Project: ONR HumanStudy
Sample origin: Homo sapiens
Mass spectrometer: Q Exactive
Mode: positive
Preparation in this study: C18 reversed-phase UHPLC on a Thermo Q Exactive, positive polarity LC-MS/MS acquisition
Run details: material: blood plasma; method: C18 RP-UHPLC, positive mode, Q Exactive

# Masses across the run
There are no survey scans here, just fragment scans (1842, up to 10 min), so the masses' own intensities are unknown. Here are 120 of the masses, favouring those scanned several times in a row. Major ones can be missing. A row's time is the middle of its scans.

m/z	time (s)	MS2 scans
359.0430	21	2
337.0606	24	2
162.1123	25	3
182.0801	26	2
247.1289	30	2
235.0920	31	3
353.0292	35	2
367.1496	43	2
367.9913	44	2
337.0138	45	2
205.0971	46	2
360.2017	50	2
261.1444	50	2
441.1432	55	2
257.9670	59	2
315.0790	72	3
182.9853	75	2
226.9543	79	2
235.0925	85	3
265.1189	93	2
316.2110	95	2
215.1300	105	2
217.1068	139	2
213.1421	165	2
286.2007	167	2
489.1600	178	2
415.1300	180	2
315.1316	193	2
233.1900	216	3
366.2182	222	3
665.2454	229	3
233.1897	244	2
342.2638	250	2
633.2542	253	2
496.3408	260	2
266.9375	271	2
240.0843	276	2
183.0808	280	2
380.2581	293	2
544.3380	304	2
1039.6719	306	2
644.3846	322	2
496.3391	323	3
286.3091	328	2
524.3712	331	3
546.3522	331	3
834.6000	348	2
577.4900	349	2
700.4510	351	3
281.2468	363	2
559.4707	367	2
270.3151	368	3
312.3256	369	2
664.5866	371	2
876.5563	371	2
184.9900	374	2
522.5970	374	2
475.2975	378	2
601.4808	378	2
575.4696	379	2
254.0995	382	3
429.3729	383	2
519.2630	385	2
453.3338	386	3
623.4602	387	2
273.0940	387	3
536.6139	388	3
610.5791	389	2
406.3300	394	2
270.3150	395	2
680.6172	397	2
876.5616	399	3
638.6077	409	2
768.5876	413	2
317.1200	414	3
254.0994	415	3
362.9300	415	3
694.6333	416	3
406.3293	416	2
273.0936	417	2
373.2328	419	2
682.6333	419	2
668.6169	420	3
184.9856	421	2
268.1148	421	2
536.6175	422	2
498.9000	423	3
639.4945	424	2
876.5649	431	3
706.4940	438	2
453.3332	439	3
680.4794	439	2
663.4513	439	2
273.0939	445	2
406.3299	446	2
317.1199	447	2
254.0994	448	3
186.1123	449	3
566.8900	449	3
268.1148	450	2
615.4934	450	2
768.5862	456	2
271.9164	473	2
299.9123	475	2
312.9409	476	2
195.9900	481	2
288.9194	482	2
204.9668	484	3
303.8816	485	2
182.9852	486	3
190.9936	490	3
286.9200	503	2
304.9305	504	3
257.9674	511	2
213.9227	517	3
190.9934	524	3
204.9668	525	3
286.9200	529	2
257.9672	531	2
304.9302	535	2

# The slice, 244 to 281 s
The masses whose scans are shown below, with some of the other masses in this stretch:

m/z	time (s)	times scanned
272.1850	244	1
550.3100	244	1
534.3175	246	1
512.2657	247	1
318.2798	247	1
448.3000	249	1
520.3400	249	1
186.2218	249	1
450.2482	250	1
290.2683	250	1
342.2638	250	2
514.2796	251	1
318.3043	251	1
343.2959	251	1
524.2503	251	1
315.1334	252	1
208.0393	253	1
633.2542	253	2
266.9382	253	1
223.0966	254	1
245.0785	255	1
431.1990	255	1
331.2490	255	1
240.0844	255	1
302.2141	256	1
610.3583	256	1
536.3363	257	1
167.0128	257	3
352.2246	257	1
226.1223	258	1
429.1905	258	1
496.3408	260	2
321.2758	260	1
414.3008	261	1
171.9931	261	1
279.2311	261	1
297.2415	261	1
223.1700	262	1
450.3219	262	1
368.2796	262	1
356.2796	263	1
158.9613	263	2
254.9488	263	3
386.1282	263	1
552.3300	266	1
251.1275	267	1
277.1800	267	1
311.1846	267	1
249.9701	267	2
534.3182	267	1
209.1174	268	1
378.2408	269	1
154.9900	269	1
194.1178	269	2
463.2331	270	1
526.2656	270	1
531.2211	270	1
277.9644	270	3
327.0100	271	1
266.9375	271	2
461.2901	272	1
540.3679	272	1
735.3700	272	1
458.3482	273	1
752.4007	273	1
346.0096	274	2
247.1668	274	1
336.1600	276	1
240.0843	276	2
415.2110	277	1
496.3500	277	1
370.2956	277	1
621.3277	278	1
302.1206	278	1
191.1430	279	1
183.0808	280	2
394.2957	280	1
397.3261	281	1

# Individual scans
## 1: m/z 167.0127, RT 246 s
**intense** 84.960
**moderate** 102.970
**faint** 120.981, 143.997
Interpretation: Reads as inorganic or metal-containing ion.

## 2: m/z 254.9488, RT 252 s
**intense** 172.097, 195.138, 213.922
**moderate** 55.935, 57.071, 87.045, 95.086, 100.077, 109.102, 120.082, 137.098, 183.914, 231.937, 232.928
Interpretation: Reads as inorganic or metal-containing ion. This scan alone may not settle the call.

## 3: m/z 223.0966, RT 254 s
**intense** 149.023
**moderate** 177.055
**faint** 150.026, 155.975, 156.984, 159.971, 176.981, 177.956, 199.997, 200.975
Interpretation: C12H14O4, seen as [M+H]+; assigned to Diethyl phthalate, CCOC(=O)c1ccccc1C(=O)OCC.
Peak assignments: 149.023 C8H5O3+ (loss of C4H10O); 177.055 C10H9O3+ (loss of C2H6O)
Structure candidates for C12H14O4 [M+H]+, most likely first: Diethyl phthalate, CCOC(=O)c1ccccc1C(=O)OCC, p=0.93; something else, p=0.07

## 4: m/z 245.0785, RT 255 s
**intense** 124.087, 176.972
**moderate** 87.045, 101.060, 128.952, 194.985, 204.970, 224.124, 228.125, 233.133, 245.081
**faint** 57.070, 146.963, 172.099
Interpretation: Comes out with scan 3, and together they fit one molecule, C12H14O4, as [M+H]+ there and [M+Na]+ here. The ion is then C12H14NaO4+.

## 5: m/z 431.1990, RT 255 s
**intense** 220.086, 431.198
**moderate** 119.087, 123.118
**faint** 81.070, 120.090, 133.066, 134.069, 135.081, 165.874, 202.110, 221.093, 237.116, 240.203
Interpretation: Ion formula C27H23N6+; adduct and structure open. This scan alone may not settle the call.

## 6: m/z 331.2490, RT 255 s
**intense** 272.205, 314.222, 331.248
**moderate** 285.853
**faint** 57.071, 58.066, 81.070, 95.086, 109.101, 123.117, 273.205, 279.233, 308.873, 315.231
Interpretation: Ion formula probably C18H35O5+. This scan alone may not settle the call.

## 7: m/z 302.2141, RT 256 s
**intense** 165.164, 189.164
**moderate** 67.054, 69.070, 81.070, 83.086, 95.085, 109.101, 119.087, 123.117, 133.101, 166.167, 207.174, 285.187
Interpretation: Ion formula probably C16H32NO2S+.
Peak assignments: 67.054 C5H7+; 69.070 C5H9+; 81.070 C6H9+; 83.086 C6H11+; 95.085 C7H11+; 109.101 C8H13+; 123.117 C9H15+; 133.101 C10H13+; 165.164 C12H21+; 189.164 C14H21+; 207.174 C14H23O+; 285.187 C16H29O2S+ (loss of NH3)

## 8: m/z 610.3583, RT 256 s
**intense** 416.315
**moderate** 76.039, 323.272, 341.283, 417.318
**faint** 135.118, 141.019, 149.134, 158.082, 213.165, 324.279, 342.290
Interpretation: Tentatively CC(CCC(=O)NCC(=O)O)C1CCC2C3CCC4CC(OC5OC(C(=O)O)C(O)C(O)C5O)CCC4(C)C3CCC12C or a related isomer (C32H51NO10, [M+H]+).
Peak assignments: 76.039 C2H6NO2+; 213.165 C16H21+; 323.272 C24H35+; 341.283 C24H37O+; 416.315 C26H42NO3+
Structure candidates for C32H51NO10 [M+H]+, most likely first: CC(CCC(=O)NCC(=O)O)C1CCC2C3CCC4CC(OC5OC(C(=O)O)C(O)C(O)C5O)CCC4(C)C3CCC12C, p=0.33; CC(CCC(=O)NCC(=O)O)C1CCC2C3CCC4CC(OC(=O)C(O)C(O)C(O)C(O)C=O)CCC4(C)C3CCC12C (in silico), p=0.04; something else, p=0.63

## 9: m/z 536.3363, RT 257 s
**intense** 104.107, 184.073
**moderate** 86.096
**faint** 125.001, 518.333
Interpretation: A weak lead: LPC 18:2;O, C26H50NO8P, [M+H]+.
Peak assignments: 86.096 C5H12N+; 104.107 C5H14NO+; 184.073 C5H15NO4P+

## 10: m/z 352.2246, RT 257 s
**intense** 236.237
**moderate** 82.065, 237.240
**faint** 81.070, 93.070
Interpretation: Ion formula C16H35NO5P+; adduct and structure open.

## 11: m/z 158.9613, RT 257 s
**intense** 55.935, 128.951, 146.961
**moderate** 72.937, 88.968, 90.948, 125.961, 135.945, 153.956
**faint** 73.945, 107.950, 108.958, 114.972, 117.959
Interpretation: Reads as salt cluster ion.

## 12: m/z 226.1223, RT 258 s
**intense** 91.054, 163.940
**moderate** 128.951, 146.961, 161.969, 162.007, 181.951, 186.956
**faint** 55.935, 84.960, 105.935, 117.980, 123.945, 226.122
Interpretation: Ion formula probably C15H16NO+. Much of the strong signal is not assigned to this ion.

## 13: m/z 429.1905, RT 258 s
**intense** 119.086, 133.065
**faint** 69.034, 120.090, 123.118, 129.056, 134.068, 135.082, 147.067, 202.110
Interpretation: Ion formula probably C24H29O7+.
Peak assignments: 69.034 C4H5O+; 119.086 C9H11+; 133.065 C9H9O+

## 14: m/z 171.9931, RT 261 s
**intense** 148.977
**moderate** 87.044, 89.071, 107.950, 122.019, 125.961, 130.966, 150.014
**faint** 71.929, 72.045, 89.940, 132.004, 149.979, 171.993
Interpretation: Reads as inorganic or metal-containing ion.

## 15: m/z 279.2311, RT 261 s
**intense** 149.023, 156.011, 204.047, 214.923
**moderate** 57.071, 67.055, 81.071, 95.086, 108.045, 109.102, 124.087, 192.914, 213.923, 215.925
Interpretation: Ion formula probably C18H31O2+. Much of the strong signal is not assigned to this ion.

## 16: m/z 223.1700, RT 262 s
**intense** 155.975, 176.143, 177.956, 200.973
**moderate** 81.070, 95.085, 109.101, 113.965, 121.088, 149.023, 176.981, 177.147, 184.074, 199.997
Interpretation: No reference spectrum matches. Formula: undetermined. Small ions: 109.101 C8H13+, 95.085 C7H11+, 81.070 C6H9+.

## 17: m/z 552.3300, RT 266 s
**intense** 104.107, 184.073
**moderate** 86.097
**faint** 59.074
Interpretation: A weak lead: LPC 18:2;O2, C26H50NO9P, [M+H]+.
Peak assignments: 86.097 C5H12N+; 104.107 C5H14NO+; 184.073 C5H15NO4P+

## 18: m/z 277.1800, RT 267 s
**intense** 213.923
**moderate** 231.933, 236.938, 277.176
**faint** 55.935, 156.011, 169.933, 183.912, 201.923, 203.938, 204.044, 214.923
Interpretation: Ion formula probably C17H25O3+. This scan alone may not settle the call. Much of the strong signal is not assigned to this ion.

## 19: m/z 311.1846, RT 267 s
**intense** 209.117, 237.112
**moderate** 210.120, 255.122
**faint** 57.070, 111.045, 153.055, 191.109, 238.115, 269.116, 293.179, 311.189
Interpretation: Likely formula C17H26O5 ([M+H]+, ion C17H27O5+).
Peak assignments: 57.070 C4H9+; 111.045 C6H7O2+; 153.055 C8H9O3+; 209.117 C12H17O3+; 237.112 C13H17O4+ (loss of C4H10O); 255.122 C13H19O5+ (loss of C4H8)

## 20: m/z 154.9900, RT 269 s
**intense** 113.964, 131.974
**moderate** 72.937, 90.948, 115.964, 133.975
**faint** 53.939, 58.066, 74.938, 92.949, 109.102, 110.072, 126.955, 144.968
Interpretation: Reads as inorganic or metal-containing ion.

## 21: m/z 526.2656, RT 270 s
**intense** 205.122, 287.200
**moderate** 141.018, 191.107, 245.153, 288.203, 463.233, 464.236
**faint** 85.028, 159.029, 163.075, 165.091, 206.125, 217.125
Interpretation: Likely formula C26H36O10 ([M+NH4]+, ion C26H40NO10+).
Peak assignments: 85.028 C4H5O2+; 141.018 C6H5O4+; 159.029 C6H7O5+; 163.075 C10H11O2+; 165.091 C10H13O2+; 191.107 C12H15O2+; 205.122 C13H17O2+; 245.153 C16H21O2+; 287.200 C19H27O2+; 463.233 C25H35O8+ (loss of CH5NO2)

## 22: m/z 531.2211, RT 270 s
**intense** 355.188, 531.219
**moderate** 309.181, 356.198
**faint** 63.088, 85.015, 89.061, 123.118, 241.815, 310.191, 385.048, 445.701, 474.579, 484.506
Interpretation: Comes out with scan 21, and together they fit one molecule, C26H36O10, as [M+NH4]+ there and [M+Na]+ here. That would make the ion C26H36NaO10+.
Peak assignments: 89.061 C4H9O2+; 309.181 C19H26NaO2+; 355.188 C20H28NaO4+; 531.219 precursor

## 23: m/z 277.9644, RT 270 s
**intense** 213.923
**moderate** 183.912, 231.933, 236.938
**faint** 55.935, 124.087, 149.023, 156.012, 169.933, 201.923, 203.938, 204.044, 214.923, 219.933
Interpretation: Reads as inorganic or metal-containing ion.

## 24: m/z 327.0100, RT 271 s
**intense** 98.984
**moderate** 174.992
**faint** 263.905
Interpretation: Ion formula probably C9H19Cl3O4P+.

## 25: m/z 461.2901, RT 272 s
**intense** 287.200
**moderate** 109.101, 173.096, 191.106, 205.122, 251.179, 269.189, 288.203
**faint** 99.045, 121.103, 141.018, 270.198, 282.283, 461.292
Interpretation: Ion formula probably C27H41O6+. Class: Steroids and steroid derivatives.
Peak assignments: 99.045 C5H7O2+; 109.101 C8H13+; 141.018 C6H5O4+; 173.096 C12H13O+; 191.106 C12H15O2+; 205.122 C13H17O2+; 251.179 C19H23+; 269.189 C19H25O+; 287.200 C19H27O2+; 461.292 precursor

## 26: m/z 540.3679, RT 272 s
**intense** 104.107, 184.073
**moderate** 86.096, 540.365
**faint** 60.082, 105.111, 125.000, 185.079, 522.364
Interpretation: Likely formula C26H54NO8P ([M+H]+, ion C26H55NO8P+).
Peak assignments: 60.082 C3H10N+; 86.096 C5H12N+; 104.107 C5H14NO+; 125.000 C2H6O4P+; 184.073 C5H15NO4P+; 540.365 precursor

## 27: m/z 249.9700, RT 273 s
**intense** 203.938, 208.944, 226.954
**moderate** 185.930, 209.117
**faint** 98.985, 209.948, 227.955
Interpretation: Reads as inorganic or metal-containing ion.

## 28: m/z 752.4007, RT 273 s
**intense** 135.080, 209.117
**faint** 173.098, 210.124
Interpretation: Likely formula C42H54O11 ([M+NH4]+, ion C42H58NO11+).
Peak assignments: 135.080 C9H11O+; 209.117 C12H17O3+; 210.124 C12H18O3+•
Structure candidates for C42H54O11 [M+NH4]+, most likely first: CC(C)(c1ccc(OCC(O)CO)cc1)c1ccc(OCC(O)COCC(O)COc2ccc(C(C)(C)c3ccc(OCC(O)CO)cc3)cc2)cc1 (in silico), p=0.15; CC(C)(c1ccc(OCC(O)CO)cc1)c1ccc(OCC(O)COC(CO)COc2ccc(C(C)(C)c3ccc(OCC(O)CO)cc3)cc2)cc1, p=0.07; something else, p=0.78

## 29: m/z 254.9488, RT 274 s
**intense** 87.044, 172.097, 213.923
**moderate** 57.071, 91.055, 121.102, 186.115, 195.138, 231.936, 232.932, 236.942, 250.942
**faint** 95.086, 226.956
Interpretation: Reads as inorganic or metal-containing ion. This scan alone may not settle the call.

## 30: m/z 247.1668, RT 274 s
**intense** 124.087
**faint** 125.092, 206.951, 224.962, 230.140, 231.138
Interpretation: Ion formula probably C12H19N6+. This scan alone may not settle the call.
Peak assignments: 124.087 C6H10N3+; 230.140 C12H16N5+ (loss of NH3)

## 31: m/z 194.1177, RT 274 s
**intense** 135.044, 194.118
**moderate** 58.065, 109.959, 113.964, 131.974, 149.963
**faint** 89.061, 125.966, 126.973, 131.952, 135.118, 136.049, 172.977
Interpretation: Ion formula probably C11H16NO2+.

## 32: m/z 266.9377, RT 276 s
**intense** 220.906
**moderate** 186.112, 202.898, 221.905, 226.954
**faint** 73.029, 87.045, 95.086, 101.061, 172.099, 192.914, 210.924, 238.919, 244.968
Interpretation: Reads as inorganic or metal-containing ion. This scan alone may not settle the call.

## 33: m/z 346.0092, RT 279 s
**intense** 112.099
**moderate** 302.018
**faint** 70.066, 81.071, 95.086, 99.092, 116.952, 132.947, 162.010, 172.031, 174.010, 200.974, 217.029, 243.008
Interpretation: Reads as iron adduct ion (FeC10H14N2O8+). This scan alone may not settle the call.

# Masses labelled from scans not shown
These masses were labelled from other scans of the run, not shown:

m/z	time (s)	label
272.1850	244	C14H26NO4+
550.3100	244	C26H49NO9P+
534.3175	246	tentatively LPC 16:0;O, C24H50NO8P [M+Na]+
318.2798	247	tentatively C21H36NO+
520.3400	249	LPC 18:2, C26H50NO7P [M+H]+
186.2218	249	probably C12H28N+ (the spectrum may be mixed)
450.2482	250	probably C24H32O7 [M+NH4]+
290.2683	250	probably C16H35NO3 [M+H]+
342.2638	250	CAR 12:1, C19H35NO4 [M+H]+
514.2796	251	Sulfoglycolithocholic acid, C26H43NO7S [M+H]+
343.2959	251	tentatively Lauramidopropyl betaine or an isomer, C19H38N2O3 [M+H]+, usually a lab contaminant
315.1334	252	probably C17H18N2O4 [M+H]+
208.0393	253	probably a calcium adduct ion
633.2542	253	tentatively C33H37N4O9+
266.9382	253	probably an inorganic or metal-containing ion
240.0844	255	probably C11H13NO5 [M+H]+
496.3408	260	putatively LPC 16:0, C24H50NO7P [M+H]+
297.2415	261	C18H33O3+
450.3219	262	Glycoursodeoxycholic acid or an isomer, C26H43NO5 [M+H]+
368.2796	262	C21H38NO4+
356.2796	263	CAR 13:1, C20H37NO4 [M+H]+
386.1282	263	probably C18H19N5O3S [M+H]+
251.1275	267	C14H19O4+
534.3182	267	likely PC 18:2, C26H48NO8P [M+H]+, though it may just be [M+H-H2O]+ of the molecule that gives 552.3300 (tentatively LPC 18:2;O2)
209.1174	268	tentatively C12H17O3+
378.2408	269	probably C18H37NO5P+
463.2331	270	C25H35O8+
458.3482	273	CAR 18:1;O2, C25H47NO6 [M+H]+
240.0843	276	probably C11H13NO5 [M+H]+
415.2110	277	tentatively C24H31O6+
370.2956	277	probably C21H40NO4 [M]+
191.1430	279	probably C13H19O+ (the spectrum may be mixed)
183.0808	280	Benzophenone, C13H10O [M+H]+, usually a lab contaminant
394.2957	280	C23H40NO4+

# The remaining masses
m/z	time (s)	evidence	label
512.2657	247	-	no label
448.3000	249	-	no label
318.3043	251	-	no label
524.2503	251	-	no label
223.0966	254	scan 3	Diethyl phthalate, C12H14O4 [M+H]+, usually a lab contaminant
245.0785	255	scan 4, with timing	probably [M+Na]+ of the molecule that gives 223.0966 (Diethyl phthalate), usually a lab contaminant
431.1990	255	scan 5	probably C27H23N6+
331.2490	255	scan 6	tentatively C18H35O5+
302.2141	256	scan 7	tentatively C16H32NO2S+
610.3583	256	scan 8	tentatively CC(CCC(=O)NCC(=O)O)C1CCC2C3CCC4CC(OC5OC(C(=O)O)C(O)C(O)C5O)CCC4(C)C3CCC12C or an isomer, C32H51NO10 [M+H]+
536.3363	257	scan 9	tentatively LPC 18:2;O, C26H50NO8P [M+H]+
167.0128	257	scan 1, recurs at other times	probably an inorganic or metal-containing ion (perhaps background, or a peak's tail)
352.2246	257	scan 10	probably C16H35NO5P+
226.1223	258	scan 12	tentatively C15H16NO+ (the spectrum may be mixed)
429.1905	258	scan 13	tentatively C24H29O7+
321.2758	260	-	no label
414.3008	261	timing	probably [M+H-2H2O]+ of the molecule that gives 450.3219 (Glycoursodeoxycholic acid or an isomer)
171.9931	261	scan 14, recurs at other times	probably an inorganic or metal-containing ion (perhaps background, or a peak's tail)
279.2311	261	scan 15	tentatively C18H31O2+ (the spectrum may be mixed)
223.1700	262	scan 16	no label
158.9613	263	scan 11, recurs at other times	probably a salt cluster ion (perhaps background, or a peak's tail)
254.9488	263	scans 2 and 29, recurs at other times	probably an inorganic or metal-containing ion (perhaps background, or a peak's tail)
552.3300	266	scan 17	tentatively LPC 18:2;O2, C26H50NO9P [M+H]+
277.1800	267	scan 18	tentatively C17H25O3+ (the spectrum may be mixed)
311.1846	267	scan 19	probably C17H26O5 [M+H]+
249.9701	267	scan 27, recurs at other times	probably an inorganic or metal-containing ion (perhaps background, or a peak's tail)
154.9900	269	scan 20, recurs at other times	probably an inorganic or metal-containing ion (perhaps background, or a peak's tail)
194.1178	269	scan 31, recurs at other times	tentatively C11H16NO2+ (perhaps background, or a peak's tail)
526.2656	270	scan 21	probably C26H36O10 [M+NH4]+
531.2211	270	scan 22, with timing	probably [M+Na]+ of the molecule that gives 526.2656 (C26H36O10)
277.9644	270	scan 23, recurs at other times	probably an inorganic or metal-containing ion (perhaps background, or a peak's tail)
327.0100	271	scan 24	tentatively C9H19Cl3O4P+
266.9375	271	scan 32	probably an inorganic or metal-containing ion
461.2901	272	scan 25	tentatively C27H41O6+
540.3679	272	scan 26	probably C26H54NO8P [M+H]+
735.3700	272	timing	probably [M+H]+ of the molecule that gives 752.4007 (C42H54O11)
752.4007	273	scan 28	probably C42H54O11 [M+NH4]+
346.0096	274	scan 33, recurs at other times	probably an iron adduct ion (perhaps background, or a peak's tail)
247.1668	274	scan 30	tentatively C12H19N6+
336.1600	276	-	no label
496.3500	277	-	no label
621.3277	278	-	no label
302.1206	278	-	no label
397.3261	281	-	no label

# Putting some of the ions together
- At 254 s, 2 masses probably come from one molecule, Diethyl phthalate (C12H14O4), usually a lab contaminant: 223.0966 [M+H]+ and 245.0785 [M+Na]+.
- At 262 s, 2 masses probably come from one molecule, Glycoursodeoxycholic acid or an isomer (C26H43NO5): 450.3219 [M+H]+ and 414.3008 [M+H-2H2O]+.
- At 270 s, 2 masses probably come from one molecule, C26H36O10: 526.2656 [M+NH4]+ and 531.2211 [M+Na]+.
- At 273 s, 2 masses probably come from one molecule, C42H54O11: 752.4007 [M+NH4]+ and 735.3700 [M+H]+.